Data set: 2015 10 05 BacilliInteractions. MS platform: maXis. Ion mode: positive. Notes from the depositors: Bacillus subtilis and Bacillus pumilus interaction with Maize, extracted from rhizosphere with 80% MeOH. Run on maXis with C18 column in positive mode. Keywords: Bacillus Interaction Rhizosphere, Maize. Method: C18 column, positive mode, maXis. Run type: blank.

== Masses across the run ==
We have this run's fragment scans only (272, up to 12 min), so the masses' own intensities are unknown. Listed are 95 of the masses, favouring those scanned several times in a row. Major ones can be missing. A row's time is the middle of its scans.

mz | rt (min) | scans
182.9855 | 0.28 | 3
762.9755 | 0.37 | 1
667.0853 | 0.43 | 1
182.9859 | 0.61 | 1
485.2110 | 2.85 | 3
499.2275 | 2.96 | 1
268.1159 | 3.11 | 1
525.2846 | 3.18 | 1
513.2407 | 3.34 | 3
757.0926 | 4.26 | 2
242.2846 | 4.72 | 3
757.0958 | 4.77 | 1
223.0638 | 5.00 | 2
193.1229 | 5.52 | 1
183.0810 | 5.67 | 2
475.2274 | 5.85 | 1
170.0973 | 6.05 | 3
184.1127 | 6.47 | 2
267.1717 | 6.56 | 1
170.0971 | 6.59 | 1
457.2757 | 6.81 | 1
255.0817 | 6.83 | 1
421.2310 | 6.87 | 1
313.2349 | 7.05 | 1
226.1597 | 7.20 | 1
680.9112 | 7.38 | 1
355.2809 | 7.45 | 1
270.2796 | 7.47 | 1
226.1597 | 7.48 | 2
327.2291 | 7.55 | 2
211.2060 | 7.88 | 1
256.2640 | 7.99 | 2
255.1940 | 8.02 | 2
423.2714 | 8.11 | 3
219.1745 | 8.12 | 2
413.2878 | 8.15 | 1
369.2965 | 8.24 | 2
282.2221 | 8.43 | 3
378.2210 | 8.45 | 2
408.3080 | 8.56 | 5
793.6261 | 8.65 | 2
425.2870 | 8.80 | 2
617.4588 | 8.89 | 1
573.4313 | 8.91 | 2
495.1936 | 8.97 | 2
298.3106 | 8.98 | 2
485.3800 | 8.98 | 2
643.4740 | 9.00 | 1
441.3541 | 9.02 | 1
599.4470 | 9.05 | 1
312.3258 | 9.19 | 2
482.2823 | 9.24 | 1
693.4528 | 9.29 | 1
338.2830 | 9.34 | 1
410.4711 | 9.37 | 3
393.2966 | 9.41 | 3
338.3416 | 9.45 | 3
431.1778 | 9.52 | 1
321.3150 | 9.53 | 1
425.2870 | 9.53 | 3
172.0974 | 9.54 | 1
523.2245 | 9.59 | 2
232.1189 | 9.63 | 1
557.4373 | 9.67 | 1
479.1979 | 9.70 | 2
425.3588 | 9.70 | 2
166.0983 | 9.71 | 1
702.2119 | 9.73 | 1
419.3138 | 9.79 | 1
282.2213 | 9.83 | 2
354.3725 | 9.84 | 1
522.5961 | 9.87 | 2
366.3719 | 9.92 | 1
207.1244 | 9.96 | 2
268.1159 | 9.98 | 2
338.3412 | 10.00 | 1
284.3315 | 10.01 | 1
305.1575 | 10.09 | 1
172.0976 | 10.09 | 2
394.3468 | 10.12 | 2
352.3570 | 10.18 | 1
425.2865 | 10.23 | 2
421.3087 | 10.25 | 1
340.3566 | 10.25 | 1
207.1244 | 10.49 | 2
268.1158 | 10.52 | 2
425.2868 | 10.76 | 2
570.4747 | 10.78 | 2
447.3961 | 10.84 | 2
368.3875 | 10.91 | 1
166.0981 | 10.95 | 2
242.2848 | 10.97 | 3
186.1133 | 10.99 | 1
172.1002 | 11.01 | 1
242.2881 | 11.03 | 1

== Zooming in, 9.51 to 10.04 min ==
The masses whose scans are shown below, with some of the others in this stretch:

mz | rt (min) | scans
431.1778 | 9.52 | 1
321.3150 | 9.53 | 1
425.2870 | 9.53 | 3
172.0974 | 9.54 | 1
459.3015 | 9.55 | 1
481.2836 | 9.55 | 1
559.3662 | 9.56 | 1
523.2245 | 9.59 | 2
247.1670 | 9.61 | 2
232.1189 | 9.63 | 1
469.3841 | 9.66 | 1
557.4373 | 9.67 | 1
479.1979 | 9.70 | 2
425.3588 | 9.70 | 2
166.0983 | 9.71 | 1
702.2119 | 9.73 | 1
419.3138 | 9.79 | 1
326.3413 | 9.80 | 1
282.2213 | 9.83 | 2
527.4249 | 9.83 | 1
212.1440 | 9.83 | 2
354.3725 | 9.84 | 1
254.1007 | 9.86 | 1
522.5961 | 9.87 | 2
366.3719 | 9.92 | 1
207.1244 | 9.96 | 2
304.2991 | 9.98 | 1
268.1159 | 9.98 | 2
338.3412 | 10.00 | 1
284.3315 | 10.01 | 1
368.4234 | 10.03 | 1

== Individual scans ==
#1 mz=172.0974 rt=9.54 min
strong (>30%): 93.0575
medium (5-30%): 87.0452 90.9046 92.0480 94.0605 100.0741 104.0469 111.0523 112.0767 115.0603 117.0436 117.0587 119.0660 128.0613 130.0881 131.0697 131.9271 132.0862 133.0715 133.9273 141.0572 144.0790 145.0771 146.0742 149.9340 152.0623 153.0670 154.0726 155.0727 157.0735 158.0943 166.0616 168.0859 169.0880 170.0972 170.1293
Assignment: Best ion formula, uncertain: C8H14NO3+. Much of the strong signal is not assigned to this ion.

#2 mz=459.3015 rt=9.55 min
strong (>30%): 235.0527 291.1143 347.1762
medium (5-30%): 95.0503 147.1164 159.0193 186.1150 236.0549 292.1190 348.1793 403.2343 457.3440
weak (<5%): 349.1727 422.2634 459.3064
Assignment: Fragments with one fitting formula: 95.0503 C6H7O+. No confident formula. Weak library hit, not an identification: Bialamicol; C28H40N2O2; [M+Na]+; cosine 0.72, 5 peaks.

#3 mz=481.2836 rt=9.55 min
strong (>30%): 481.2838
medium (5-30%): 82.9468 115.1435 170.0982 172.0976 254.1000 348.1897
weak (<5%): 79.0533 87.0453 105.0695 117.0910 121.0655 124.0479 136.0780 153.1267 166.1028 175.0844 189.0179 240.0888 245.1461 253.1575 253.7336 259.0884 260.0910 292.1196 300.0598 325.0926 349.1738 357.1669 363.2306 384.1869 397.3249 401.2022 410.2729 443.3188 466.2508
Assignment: Fragments with one fitting formula: 87.0453 C4H7O2+. No confident formula. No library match.

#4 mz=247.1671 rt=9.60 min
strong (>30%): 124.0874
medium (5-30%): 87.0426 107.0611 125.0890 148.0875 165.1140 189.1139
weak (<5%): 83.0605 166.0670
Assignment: Best ion formula, uncertain: C12H19N6+. (p = 0.74).
Assigned peaks: 83.0605: C4H7N2+; 107.0611: C6H7N2+; 124.0874: C6H10N3+; 148.0875: C8H10N3+ (C4H9N3 lost); 165.1140: C8H13N4+ (C4H6N2 lost); 189.1139: C10H13N4+ (C2H6N2 lost)

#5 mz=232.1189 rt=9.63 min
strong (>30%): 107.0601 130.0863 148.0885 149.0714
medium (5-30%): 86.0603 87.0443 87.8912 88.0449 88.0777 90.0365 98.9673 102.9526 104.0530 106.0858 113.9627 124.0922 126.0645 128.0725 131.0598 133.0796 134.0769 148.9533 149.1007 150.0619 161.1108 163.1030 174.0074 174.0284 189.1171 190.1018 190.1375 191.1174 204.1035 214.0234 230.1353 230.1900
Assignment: Fragments with one fitting formula: 106.0858 C4H12NO2+, 87.0443 C4H7O2+, 86.0603 C4H8NO+. No confident formula. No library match.

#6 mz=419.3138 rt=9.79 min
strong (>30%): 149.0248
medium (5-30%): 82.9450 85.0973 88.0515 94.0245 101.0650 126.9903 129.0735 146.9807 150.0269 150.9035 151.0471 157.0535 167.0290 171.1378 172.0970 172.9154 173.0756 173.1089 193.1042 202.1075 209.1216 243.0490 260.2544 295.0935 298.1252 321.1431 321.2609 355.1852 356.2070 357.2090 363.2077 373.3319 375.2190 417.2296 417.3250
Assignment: Best ion formula, uncertain: C26H43O4+. (p = 0.60). Likely class: Benzene and substituted derivatives.
Assigned peaks: 149.0248: C8H5O3+; 171.1378: C10H19O2+

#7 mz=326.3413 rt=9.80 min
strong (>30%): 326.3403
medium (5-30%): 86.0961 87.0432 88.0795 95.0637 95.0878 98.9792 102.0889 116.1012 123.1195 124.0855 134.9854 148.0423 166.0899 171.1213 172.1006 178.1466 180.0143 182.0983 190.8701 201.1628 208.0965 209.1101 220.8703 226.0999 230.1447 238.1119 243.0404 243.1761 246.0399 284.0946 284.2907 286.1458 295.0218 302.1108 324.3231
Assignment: Best ion formula, uncertain: C21H44NO+.

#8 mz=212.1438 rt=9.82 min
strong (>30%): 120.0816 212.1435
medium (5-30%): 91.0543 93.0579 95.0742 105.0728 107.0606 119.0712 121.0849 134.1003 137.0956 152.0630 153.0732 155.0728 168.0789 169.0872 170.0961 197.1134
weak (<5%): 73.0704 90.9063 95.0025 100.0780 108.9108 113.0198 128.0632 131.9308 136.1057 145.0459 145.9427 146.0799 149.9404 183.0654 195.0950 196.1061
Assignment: Likely formula C15H17N ([M+H]+, ion C15H18N+). (p = 0.96).
Structure candidates for C15H17N [M+H]+, most likely first: 0.20 N-phenyl-4-propan-2-ylaniline, CC(C)c1ccc(Nc2ccccc2)cc1; 0.80 other
Assigned peaks: 91.0543: C7H7+; 120.0816: C8H10N+ (C7H8 lost); 170.0961: C12H12N+ (C3H6 lost); 212.1435: precursor

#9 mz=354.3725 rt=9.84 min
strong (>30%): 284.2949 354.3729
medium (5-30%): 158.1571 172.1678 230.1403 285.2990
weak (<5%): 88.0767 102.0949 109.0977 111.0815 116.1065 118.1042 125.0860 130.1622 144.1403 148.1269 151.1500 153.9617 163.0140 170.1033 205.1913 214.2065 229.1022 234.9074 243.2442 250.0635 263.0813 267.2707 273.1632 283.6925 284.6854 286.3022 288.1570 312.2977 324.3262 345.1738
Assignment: Likely formula C23H47NO ([M+H]+, ion C23H48NO+). (p = 0.81). Likely class: Fatty Acyls.
Structure candidates for C23H47NO [M+H]+, most likely first: 0.09 amylamine-C18:0, CCCCCCCCCCCCCCCCCC(=O)NCCCCC; 0.08 N-(3-methylbutyl)octadecanamide, CCCCCCCCCCCCCCCCCC(=O)NCCC(C)C; 0.83 other
Assigned peaks: 88.0767: C4H10NO+; 111.0815: C7H11O+; 116.1065: C6H14NO+; 267.2707: C18H35O+ (C5H13N lost); 284.2949: C18H38NO+ (C5H10 lost); 324.3262: C21H42NO+ (C2H6 lost); 354.3729: precursor

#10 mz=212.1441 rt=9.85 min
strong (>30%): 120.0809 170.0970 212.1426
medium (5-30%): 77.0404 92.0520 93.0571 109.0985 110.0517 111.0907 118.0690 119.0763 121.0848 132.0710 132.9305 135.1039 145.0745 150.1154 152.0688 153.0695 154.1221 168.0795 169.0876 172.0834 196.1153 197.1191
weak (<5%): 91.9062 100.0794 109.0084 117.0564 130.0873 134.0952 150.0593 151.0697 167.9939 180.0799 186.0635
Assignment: Likely formula C15H17N ([M+H]+, ion C15H18N+). (p = 0.87).
Assigned peaks: 120.0809: C8H10N+ (C7H8 lost); 153.0695: C12H9+ (C3H9N lost); 170.0970: C12H12N+ (C3H6 lost); 212.1426: precursor

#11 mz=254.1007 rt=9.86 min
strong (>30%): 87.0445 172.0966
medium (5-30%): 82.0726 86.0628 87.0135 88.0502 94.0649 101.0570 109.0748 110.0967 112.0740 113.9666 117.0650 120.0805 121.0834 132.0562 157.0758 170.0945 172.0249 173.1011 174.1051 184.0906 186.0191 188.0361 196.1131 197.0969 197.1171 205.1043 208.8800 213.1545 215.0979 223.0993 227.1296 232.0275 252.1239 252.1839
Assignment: Best ion formula, uncertain: C12H16NO5+. A better scan would help confirm this. (p = 0.65).
Assigned peaks: 87.0445: C4H7O2+; 94.0649: C6H8N+; 110.0967: C7H12N+; 120.0805: C8H10N+; 172.0249: C6H6NO5+ (C6H10 lost); 172.0966: C8H14NO3+ (C4H2O2 lost)

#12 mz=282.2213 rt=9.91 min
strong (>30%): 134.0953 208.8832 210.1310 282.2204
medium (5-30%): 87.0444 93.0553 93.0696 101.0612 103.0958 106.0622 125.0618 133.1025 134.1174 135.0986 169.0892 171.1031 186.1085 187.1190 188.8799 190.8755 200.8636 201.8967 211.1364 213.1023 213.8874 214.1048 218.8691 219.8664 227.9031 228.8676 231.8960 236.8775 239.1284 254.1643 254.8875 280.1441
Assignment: Best ion formula, uncertain: C20H28N+. Much of the strong signal is not assigned to this ion.

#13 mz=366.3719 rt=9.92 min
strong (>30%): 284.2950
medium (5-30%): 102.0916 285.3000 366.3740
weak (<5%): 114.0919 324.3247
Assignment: Tentative formulas, best first: C24H48NO+ 0.42. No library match.

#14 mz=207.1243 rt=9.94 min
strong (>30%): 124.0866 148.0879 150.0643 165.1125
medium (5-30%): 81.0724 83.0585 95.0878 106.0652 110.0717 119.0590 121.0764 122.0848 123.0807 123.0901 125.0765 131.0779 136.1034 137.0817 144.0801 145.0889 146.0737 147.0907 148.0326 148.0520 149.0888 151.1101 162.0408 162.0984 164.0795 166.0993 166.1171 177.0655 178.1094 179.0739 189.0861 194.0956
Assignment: Best ion formula, uncertain: C10H15N4O+. (p = 0.60).
Assigned peaks: 106.0652: C7H8N+; 110.0717: C5H8N3+ (C5H7NO lost); 121.0764: C7H9N2+ (C3H6N2O lost); 123.0807: C8H11O+ (C2H4N4 lost); 124.0866: C6H10N3+ (C4H5NO lost); 137.0817: C6H9N4+ (C4H6O lost); 147.0907: C9H11N2+ (CH4N2O lost); 148.0520: C7H6N3O+ (C3H9N lost); 148.0879: C8H10N3+ (C2H5NO lost); 165.1125: C8H13N4+ (C2H2O lost)

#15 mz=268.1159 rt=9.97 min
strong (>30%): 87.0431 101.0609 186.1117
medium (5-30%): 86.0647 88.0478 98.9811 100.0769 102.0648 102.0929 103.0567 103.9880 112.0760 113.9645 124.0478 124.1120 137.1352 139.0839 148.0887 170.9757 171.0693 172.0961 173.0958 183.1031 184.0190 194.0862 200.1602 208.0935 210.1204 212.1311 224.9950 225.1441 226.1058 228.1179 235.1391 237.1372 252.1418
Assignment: Precursor loses C2H2O to 226.1058. Fragments with one fitting formula: 124.1120 C8H14N+, 101.0609 C5H9O2+, 100.0769 C5H10NO+, 87.0431 C4H7O2+. Tentative formulas, best first: C13H18NO5+ 0.20. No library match.

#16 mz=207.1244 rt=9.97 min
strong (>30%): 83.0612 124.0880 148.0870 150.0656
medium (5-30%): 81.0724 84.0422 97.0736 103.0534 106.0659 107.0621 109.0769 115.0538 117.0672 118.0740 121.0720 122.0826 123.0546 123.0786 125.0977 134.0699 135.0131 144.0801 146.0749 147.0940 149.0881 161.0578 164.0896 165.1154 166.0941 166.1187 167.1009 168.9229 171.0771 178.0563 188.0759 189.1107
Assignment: Best ion formula, uncertain: C10H15N4O+. (p = 0.61).
Assigned peaks: 83.0612: C4H7N2+; 103.0534: C8H7+; 106.0659: C7H8N+; 109.0769: C6H9N2+ (C4H6N2O lost); 123.0546: C6H7N2O+ (C4H8N2 lost); 124.0880: C6H10N3+ (C4H5NO lost); 148.0870: C8H10N3+ (C2H5NO lost); 150.0656: C7H8N3O+ (C3H7N lost)

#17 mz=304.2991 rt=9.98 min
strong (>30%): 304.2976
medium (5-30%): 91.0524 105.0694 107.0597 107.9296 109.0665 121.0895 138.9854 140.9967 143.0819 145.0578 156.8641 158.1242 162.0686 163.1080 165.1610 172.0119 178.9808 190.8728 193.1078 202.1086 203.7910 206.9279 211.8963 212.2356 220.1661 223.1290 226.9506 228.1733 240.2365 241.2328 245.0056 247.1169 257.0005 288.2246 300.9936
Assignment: Best ion formula, uncertain: C21H38N+. Much of the strong signal is not assigned to this ion.

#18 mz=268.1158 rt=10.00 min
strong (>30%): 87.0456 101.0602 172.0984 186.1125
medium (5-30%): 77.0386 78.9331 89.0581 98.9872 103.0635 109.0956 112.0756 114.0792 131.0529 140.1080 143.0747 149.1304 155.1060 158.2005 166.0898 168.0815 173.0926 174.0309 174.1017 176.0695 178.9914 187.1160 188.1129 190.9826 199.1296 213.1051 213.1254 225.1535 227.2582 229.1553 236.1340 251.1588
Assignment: Fragments with one fitting formula: 140.1080 C8H14NO+, 77.0386 C6H5+. No confident formula. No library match.

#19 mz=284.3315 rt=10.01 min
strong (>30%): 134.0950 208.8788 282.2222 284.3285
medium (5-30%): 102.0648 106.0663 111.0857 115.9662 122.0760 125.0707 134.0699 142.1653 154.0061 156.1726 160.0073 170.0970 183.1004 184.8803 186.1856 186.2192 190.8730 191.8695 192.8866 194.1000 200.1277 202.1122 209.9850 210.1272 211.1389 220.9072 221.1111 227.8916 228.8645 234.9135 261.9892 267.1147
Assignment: No confident formula. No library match.

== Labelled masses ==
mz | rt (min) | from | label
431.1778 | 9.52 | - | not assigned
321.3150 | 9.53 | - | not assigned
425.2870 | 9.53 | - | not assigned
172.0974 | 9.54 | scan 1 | tentatively C8H14NO3+ (the spectrum may be mixed)
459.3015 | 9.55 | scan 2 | not assigned
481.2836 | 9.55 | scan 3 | not assigned
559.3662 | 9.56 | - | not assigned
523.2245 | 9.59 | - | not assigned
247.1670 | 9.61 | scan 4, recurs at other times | tentatively C12H19N6+ (perhaps background, or a peak's tail)
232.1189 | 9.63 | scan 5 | not assigned
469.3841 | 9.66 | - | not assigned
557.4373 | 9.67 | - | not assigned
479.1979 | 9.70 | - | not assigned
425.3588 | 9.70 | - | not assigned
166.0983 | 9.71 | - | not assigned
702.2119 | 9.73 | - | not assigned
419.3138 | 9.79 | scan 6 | tentatively C26H43O4+
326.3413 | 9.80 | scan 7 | tentatively C21H44NO+
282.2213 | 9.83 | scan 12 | tentatively C20H28N+ (the spectrum may be mixed)
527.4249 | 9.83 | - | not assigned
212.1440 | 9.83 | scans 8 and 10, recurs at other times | probably C15H17N [M+H]+ (perhaps background, or a peak's tail)
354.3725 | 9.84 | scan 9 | probably C23H47NO [M+H]+
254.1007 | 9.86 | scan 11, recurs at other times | tentatively C12H16NO5+ (perhaps background, or a peak's tail)
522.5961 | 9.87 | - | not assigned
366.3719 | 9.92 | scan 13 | not assigned
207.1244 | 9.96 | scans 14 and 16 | tentatively C10H15N4O+
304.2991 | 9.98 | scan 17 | tentatively C21H38N+ (the spectrum may be mixed)
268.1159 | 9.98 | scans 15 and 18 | not assigned
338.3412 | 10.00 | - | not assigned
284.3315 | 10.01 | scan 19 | not assigned
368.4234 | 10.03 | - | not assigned